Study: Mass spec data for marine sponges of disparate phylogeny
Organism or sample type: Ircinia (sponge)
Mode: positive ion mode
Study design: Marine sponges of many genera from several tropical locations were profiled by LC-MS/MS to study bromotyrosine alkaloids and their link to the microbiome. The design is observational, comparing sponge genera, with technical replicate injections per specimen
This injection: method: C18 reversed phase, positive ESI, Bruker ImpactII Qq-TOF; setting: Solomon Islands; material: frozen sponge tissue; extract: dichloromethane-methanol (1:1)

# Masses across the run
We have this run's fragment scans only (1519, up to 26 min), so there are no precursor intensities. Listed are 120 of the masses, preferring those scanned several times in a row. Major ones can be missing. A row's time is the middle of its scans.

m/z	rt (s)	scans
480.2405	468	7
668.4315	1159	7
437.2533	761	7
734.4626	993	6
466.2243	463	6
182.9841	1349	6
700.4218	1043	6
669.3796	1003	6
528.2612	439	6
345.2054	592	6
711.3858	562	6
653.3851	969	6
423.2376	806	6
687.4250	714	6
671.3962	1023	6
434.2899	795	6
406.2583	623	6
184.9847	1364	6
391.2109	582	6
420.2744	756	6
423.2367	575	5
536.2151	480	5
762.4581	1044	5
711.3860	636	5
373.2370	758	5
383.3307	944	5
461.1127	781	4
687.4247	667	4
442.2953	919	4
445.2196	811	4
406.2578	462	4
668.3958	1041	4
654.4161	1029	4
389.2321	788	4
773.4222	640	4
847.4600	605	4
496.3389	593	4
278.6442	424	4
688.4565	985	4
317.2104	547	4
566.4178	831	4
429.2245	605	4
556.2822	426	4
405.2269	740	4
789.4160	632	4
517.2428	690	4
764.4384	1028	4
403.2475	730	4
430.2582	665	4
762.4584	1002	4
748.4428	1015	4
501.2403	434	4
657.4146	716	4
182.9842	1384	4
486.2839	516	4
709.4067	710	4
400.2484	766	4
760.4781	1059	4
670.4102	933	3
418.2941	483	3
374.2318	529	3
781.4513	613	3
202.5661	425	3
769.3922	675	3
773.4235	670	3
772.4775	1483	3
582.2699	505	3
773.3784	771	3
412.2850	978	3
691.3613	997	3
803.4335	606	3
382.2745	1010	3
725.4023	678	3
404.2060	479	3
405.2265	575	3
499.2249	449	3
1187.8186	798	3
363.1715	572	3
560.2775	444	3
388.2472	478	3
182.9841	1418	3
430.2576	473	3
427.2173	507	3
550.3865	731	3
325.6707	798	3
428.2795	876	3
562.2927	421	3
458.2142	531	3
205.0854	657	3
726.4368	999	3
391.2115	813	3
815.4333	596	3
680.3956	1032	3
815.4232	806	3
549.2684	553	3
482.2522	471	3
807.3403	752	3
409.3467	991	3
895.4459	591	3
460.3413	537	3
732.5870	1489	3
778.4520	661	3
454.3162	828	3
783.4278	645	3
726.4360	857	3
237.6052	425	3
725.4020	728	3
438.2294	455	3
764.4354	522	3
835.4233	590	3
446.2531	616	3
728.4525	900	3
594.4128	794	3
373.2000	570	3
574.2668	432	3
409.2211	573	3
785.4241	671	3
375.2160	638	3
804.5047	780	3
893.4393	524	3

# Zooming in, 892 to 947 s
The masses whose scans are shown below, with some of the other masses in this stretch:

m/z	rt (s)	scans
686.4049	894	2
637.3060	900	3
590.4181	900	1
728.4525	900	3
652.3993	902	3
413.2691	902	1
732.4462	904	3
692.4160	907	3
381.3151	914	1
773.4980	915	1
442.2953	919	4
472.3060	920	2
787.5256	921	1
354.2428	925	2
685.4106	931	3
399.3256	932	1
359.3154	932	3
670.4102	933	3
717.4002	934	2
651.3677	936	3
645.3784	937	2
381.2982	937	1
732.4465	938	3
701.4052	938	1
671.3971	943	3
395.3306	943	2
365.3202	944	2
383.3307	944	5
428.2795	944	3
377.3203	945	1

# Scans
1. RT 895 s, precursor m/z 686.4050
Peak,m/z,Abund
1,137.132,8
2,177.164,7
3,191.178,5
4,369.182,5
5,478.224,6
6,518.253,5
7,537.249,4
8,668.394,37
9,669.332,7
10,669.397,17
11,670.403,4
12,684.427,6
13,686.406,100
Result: Candidate ion formulas, none certain: C42H56NO7+, score 0.78; C40H57NNaO7+, score 0.16. The first would be C42H55NO7 as [M+H]+. Under C42H56NO7+: assigned ions: 668.394 C42H54NO6+, 518.253 C31H36NO6+, 478.224 C28H32NO6+, 369.182 C26H25O2+, 191.178 C14H23+. Neutral losses: H2O to 668.394.

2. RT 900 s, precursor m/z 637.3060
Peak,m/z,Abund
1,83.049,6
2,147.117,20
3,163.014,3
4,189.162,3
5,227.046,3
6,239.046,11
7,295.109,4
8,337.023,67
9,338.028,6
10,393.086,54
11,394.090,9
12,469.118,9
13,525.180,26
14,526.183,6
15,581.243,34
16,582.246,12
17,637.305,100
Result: Ion formula probably C33H51O8P2+. Estimated probability 0.58.
Fragment ions:
83.049 = C5H7O+
147.117 = C11H15+
163.014 = C5H8O4P+
189.162 = C14H21+
227.046 = C10H12O4P+
239.046 = C11H12O4P+
393.086 = C15H23O8P2+
469.118 = C21H27O8P2+
525.180 = C25H35O8P2+
581.243 = C29H43O8P2+ (C4H8 lost)
637.305 = C33H51O8P2+ precursor

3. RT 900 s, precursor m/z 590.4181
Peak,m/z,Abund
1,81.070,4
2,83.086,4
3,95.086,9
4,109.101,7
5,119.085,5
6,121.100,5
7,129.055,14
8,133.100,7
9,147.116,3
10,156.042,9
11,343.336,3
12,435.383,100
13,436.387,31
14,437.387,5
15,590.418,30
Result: The ion is C31H61NO7P+. Estimated probability 0.96. Class: Glycerophospholipids.
Fragment ions:
81.070 = C6H9+
83.086 = C6H11+
95.086 = C7H11+
109.101 = C8H13+
119.085 = C9H11+
121.100 = C9H13+
129.055 = C6H9O3+
133.100 = C10H13+
156.042 = C3H11NO4P+
435.383 = C28H51O3+
590.418 = C31H61NO7P+ precursor

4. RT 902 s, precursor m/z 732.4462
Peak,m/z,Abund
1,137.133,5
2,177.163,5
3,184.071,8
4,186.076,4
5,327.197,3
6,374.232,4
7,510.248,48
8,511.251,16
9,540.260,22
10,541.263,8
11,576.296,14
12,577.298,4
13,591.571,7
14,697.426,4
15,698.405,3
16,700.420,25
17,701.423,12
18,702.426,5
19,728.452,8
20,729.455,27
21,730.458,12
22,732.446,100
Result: Neutral losses: CH4O to 700.420.

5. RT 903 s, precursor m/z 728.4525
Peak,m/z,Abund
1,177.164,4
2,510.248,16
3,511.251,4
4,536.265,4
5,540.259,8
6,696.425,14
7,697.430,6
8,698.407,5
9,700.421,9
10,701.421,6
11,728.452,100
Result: Neutral losses: C2H4 to 700.421, CH4O to 696.425.

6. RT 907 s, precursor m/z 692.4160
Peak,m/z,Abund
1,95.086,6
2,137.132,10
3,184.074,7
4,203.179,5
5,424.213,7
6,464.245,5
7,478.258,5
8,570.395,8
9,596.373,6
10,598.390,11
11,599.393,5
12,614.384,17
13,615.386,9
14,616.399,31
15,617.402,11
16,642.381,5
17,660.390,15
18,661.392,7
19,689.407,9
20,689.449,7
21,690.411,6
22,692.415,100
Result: Neutral losses: CH4O to 660.390. Low-mass fragments fit 95.086 C7H11+.

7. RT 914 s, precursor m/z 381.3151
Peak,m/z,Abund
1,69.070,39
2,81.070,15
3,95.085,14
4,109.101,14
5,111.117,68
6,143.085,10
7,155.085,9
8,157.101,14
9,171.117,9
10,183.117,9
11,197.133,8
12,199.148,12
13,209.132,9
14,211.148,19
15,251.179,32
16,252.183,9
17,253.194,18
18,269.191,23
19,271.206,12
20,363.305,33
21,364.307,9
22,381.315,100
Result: The ion is C27H41O+. Estimated probability 1.00. Class: Steroids and steroid derivatives.
Fragment ions:
69.070 = C5H9+
81.070 = C6H9+
95.085 = C7H11+
109.101 = C8H13+
111.117 = C8H15+
143.085 = C11H11+
155.085 = C12H11+
157.101 = C12H13+
171.117 = C13H15+
183.117 = C14H15+
197.133 = C15H17+
199.148 = C15H19+
209.132 = C16H17+
211.148 = C16H19+
251.179 = C19H23+
253.194 = C19H25+
269.191 = C19H25O+
271.206 = C19H27O+
363.305 = C27H39+ (H2O lost)
381.315 = C27H41O+ precursor

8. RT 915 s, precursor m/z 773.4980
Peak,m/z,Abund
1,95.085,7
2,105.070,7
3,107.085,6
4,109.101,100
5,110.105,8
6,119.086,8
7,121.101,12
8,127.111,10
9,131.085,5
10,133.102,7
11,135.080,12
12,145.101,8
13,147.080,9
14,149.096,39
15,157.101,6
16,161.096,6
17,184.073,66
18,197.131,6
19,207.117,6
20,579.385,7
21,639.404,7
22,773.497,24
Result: Low-mass fragments fit 157.101 C12H13+, 145.101 C11H13+, 133.102 C10H13+, 131.085 C10H11+, 121.101 C9H13+, 119.086 C9H11+, 109.101 C8H13+, 105.070 C8H9+, 95.085 C7H11+.

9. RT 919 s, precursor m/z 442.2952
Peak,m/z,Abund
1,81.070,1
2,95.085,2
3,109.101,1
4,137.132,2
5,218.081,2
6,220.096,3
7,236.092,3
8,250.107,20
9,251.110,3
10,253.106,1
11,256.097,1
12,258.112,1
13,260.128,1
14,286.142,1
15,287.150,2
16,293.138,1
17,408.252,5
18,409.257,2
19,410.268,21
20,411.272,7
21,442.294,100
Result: Neutral losses: CH4O to 410.268. Low-mass fragments fit 109.101 C8H13+, 95.085 C7H11+, 81.070 C6H9+.

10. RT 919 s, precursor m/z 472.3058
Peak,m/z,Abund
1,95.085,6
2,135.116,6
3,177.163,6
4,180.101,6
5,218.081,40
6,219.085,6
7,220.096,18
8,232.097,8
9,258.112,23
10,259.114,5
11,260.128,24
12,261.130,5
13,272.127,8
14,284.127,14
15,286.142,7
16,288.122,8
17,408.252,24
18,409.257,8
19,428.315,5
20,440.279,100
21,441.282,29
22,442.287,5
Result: C28H42NO5+; most likely C28H41NO5 as [M+H]+. No structure assigned. Estimated probability 0.83.
Fragment ions:
95.085 = C7H11+
135.116 = C10H15+
180.101 = C10H14NO2+
218.081 = C12H12NO3+
220.096 = C12H14NO3+
232.097 = C13H14NO3+
258.112 = C15H16NO3+
260.128 = C15H18NO3+
272.127 = C16H18NO3+
284.127 = C17H18NO3+
286.142 = C17H20NO3+
288.122 = C16H18NO4+
408.252 = C26H34NO3+
428.315 = C27H42NO3+ (CO2 lost)
440.279 = C27H38NO4+ (CH4O lost)

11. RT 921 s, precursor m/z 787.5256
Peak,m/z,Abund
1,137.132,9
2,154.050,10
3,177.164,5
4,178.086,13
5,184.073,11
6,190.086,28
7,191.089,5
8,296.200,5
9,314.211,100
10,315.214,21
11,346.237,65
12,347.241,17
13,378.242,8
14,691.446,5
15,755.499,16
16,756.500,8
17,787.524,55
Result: Neutral losses: CH4O to 755.499.

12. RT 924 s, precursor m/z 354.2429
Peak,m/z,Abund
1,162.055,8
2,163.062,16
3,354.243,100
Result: C23H32NO2+; most likely C23H31NO2 as [M+H]+. No structure assigned. Estimated probability 0.99.
Fragment ions:
162.055 = C9H8NO2+
354.243 = C23H32NO2+ precursor
Chance of each structure for C23H31NO2 [M+H]+:
CC1CCC2C(C)(C)CCCC23Oc2c(ccc4c2CNC4=O)CC13C (0.13)
CC1=CCCC2C1(C)CCC(C)C2(C)Cc1cc(O)cc2nc(C)oc12 (0.12)
none of these (0.75)

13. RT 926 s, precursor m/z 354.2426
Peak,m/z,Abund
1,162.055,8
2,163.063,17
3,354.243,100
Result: C23H32NO2+; most likely C23H31NO2 as [M+H]+. No structure assigned. Estimated probability 0.99.
Fragment ions:
162.055 = C9H8NO2+
354.243 = C23H32NO2+ precursor
Chance of each structure for C23H31NO2 [M+H]+:
CC1CCC2C(C)(C)CCCC23Oc2c(ccc4c2CNC4=O)CC13C (0.13)
CC1=CCCC2C1(C)CCC(C)C2(C)Cc1cc(O)cc2nc(C)oc12 (0.12)
none of these (0.75)

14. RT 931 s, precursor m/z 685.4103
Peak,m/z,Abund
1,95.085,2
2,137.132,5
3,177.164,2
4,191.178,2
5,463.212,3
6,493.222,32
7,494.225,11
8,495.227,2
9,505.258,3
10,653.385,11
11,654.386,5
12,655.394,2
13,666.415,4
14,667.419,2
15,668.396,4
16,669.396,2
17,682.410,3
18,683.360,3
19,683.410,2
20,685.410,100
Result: Neutral losses: CH4O to 653.385. Low-mass fragments fit 95.085 C7H11+.

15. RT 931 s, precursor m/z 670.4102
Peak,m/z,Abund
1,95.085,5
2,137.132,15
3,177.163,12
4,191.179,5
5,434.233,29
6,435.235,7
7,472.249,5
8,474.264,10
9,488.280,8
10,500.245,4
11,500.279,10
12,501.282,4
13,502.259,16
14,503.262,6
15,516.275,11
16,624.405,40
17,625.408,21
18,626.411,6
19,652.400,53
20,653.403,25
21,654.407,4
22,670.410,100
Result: C42H56NO6+; most likely C42H55NO6 as [M+H]+. No structure assigned. Estimated probability 0.97.
Fragment ions:
95.085 = C7H11+
191.179 = C14H23+
434.233 = C27H32NO4+
472.249 = C30H34NO4+
474.264 = C30H36NO4+
488.280 = C31H38NO4+
500.245 = C31H34NO5+
500.279 = C32H38NO4+
502.259 = C31H36NO5+
516.275 = C32H38NO5+
624.405 = C41H54NO4+ (CH2O2 lost)
652.400 = C42H54NO5+ (H2O lost)
670.410 = C42H56NO6+ precursor

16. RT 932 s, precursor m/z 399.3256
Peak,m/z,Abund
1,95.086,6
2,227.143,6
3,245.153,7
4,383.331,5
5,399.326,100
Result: C27H43O2+; most likely C27H42O2 as [M+H]+. No structure assigned. Estimated probability 0.72.
Fragment ions:
95.086 = C7H11+
227.143 = C16H19O+
245.153 = C16H21O2+
399.326 = C27H43O2+ precursor
Chance of each structure:
C=C1CCC2(C)C3=C(OC(=O)C2C1)C1CCC(C(C)CCCC(C)C)C1(C)CC3 as [M+H]+ (0.28)
CC(C)CCCC(C)C1CCC2C3=C(CCC21C)C1(C)CCC(O)CC1=CC3=O as [M+H]+ (0.12)
CC(C)CCCC(C)C1CCC2C3=C(CCC21C)C1(C)CCC2CC1(C2)C(=O)O3 as [M+H]+ (0.07)
7-keto-25-hydroxycholesterol, CC(CCCC(C)(C)O)C1CCC2C3C(=O)C=C4CC(O)CCC4(C)C3CCC12C as [M+H-H2O]+ (0.06)
CC(C)CCCC(C)C1CCC2C3C(=O)C=C4C(=O)CCCC4(C)C3CCC12C as [M+H]+ (0.05)
none of these (0.42)

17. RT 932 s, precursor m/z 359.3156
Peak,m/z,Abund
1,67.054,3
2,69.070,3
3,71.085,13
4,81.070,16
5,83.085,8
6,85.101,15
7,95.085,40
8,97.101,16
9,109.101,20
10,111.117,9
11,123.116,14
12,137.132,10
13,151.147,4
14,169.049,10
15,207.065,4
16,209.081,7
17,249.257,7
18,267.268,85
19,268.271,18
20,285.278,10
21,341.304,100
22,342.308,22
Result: Level 3: C21H42O4 | [M+H]+ | MG 18:0 or isomer. Class: monoacylglycerol.
Fragment ions:
67.054 = C5H7+
69.070 = C5H9+
71.085 = C5H11+
81.070 = C6H9+
83.085 = C6H11+
85.101 = C6H13+
95.085 = C7H11+
97.101 = C7H13+
109.101 = C8H13+
111.117 = C8H15+
123.116 = C9H15+
151.147 = C11H19+
249.257 = C18H33+
267.268 = C18H35O+ (C3H8O3 lost)
285.278 = C18H37O2+ (C3H6O2 lost)
341.304 = C21H41O3+ (H2O lost)

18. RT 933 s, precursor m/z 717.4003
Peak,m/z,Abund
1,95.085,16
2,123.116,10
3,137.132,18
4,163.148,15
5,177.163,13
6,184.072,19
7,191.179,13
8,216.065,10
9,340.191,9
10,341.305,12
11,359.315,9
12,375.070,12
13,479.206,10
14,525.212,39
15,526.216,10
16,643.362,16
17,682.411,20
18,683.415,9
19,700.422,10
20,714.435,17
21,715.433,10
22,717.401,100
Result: Low-mass fragments fit 163.148 C12H19+, 123.116 C9H15+, 95.085 C7H11+.

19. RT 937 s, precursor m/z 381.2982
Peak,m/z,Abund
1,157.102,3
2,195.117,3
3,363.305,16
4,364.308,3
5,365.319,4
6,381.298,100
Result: The ion is C21H42NaO4+. This ion alone may not settle the call.

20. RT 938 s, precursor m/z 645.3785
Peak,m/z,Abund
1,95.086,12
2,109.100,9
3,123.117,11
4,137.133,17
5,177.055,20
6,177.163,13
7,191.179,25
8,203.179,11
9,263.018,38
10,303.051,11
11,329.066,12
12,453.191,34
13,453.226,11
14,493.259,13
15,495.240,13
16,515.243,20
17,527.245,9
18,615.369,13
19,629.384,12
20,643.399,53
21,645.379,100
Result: Neutral losses: CH2O to 615.369. Low-mass fragments fit 123.117 C9H15+, 95.086 C7H11+.

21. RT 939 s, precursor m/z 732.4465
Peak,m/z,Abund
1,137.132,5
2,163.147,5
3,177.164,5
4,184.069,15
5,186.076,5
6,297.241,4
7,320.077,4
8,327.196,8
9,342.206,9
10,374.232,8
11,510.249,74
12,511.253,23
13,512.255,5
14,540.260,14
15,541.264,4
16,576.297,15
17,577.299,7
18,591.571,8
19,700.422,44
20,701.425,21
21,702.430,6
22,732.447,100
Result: Neutral losses: CH4O to 700.422.

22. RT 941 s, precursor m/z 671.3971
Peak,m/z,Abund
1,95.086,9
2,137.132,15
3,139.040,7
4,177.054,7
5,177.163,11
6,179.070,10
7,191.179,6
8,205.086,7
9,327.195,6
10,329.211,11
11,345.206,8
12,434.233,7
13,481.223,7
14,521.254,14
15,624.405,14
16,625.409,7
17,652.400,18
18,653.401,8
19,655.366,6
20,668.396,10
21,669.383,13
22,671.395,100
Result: Low-mass fragments fit 95.086 C7H11+.

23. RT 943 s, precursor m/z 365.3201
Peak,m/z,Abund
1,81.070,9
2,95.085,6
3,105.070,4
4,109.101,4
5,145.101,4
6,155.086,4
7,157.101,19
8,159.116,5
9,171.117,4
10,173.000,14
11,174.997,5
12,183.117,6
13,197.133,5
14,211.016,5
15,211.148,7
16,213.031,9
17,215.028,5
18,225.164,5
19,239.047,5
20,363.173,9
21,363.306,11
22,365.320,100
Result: Ion formula probably C27H41+. Estimated probability 0.58.
Fragment ions:
81.070 = C6H9+
95.085 = C7H11+
105.070 = C8H9+
109.101 = C8H13+
145.101 = C11H13+
155.086 = C12H11+
157.101 = C12H13+
159.116 = C12H15+
171.117 = C13H15+
183.117 = C14H15+
197.133 = C15H17+
211.148 = C16H19+
225.164 = C17H21+
365.320 = C27H41+ precursor

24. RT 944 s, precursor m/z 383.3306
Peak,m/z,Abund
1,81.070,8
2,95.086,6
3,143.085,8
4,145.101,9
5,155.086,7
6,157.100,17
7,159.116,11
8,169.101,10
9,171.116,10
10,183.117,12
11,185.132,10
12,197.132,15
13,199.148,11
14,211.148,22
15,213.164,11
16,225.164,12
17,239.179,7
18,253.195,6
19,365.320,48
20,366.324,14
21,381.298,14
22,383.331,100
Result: The ion is C27H43O+. Estimated probability 1.00. Class: Steroids and steroid derivatives.
Fragment ions:
81.070 = C6H9+
95.086 = C7H11+
143.085 = C11H11+
145.101 = C11H13+
155.086 = C12H11+
157.100 = C12H13+
159.116 = C12H15+
169.101 = C13H13+
171.116 = C13H15+
183.117 = C14H15+
185.132 = C14H17+
197.132 = C15H17+
199.148 = C15H19+
211.148 = C16H19+
213.164 = C16H21+
225.164 = C17H21+
239.179 = C18H23+
253.195 = C19H25+
365.320 = C27H41+ (H2O lost)
383.331 = C27H43O+ precursor
Chance of each structure:
CC(C)CCCC(C)C1CC=C2C3=C(CCC21C)C1(C)CCC(O)CC1=CC3 as [M+H]+ (0.08)
CC(C)CCCC(C)C1CCC2C3C(O)C=C4CC(O)CCC4(C)C3CC(O)C12C as [M+H-2H2O]+ (0.06)
none of these (0.86)

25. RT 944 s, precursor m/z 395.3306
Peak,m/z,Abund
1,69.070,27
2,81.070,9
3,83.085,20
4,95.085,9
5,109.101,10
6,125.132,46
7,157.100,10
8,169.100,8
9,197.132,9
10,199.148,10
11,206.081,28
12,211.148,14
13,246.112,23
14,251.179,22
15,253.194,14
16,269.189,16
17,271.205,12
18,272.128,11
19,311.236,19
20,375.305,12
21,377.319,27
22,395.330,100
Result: Ion formula probably C28H43O+. Estimated probability 0.84.
Fragment ions:
69.070 = C5H9+
81.070 = C6H9+
83.085 = C6H11+
95.085 = C7H11+
109.101 = C8H13+
125.132 = C9H17+
157.100 = C12H13+
169.100 = C13H13+
197.132 = C15H17+
199.148 = C15H19+
211.148 = C16H19+
251.179 = C19H23+
253.194 = C19H25+
269.189 = C19H25O+
271.205 = C19H27O+
311.236 = C22H31O+ (C6H12 lost)
377.319 = C28H41+ (H2O lost)
395.330 = C28H43O+ precursor
Chance of each structure:
CC(C)C(C)C=CC(C)C1CC=C2C3=C(CCC21C)C1(C)CCC(O)CC1=CC3 as [M+H]+ (0.23)
Cerevisterol, CC(C)C(C)C=CC(C)C1CCC2C3=CC(O)C4(O)CC(O)CCC4(C)C3CCC21C as [M+H-2H2O]+ (0.10)
none of these (0.67)

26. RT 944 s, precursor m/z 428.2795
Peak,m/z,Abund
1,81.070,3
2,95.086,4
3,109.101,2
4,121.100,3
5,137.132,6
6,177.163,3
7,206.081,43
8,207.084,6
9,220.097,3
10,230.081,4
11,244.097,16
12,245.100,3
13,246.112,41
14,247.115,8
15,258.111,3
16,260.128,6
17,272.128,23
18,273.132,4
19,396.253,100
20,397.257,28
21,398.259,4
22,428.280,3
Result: C26H38NO4+; most likely C26H37NO4 as [M+H]+. No structure assigned. Estimated probability 0.97.
Fragment ions:
95.086 = C7H11+
206.081 = C11H12NO3+
244.097 = C14H14NO3+
246.112 = C14H16NO3+
260.128 = C15H18NO3+
272.128 = C16H18NO3+
396.253 = C25H34NO3+ (CH4O lost)
428.280 = C26H38NO4+ precursor

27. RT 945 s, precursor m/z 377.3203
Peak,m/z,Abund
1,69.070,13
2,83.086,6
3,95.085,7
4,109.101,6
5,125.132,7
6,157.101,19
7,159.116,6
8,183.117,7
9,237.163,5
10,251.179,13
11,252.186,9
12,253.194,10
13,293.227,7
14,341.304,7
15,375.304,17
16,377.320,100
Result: The ion is C28H41+. Estimated probability 1.00. Class: Steroids and steroid derivatives.
Fragment ions:
69.070 = C5H9+
83.086 = C6H11+
95.085 = C7H11+
109.101 = C8H13+
125.132 = C9H17+
157.101 = C12H13+
159.116 = C12H15+
183.117 = C14H15+
237.163 = C18H21+
251.179 = C19H23+
253.194 = C19H25+
293.227 = C22H29+ (C6H12 lost)
377.320 = C28H41+ precursor

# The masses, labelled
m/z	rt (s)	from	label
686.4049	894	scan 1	unknown
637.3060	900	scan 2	tentatively C33H51O8P2+
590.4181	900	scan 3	C31H61NO7P+
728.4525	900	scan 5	unknown
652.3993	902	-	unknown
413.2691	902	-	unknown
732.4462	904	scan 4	unknown
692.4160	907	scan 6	unknown
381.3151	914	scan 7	C27H41O+
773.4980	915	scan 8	unknown
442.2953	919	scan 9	unknown
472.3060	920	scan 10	probably C28H41NO5 [M+H]+
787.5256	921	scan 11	unknown
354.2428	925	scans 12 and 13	probably C23H31NO2 [M+H]+
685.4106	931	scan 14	unknown
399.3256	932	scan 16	probably C27H42O2 [M+H]+
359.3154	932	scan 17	tentatively MG 18:0 or an isomer, C21H42O4 [M+H]+
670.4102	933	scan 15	probably C42H55NO6 [M+H]+
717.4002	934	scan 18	unknown
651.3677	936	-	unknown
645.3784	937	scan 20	unknown
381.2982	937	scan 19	probably C21H42NaO4+
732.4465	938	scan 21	unknown
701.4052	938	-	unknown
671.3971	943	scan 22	unknown
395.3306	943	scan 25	tentatively C28H43O+
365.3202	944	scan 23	tentatively C27H41+
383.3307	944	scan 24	C27H43O+
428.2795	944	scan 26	probably C26H37NO4 [M+H]+
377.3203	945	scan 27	C28H41+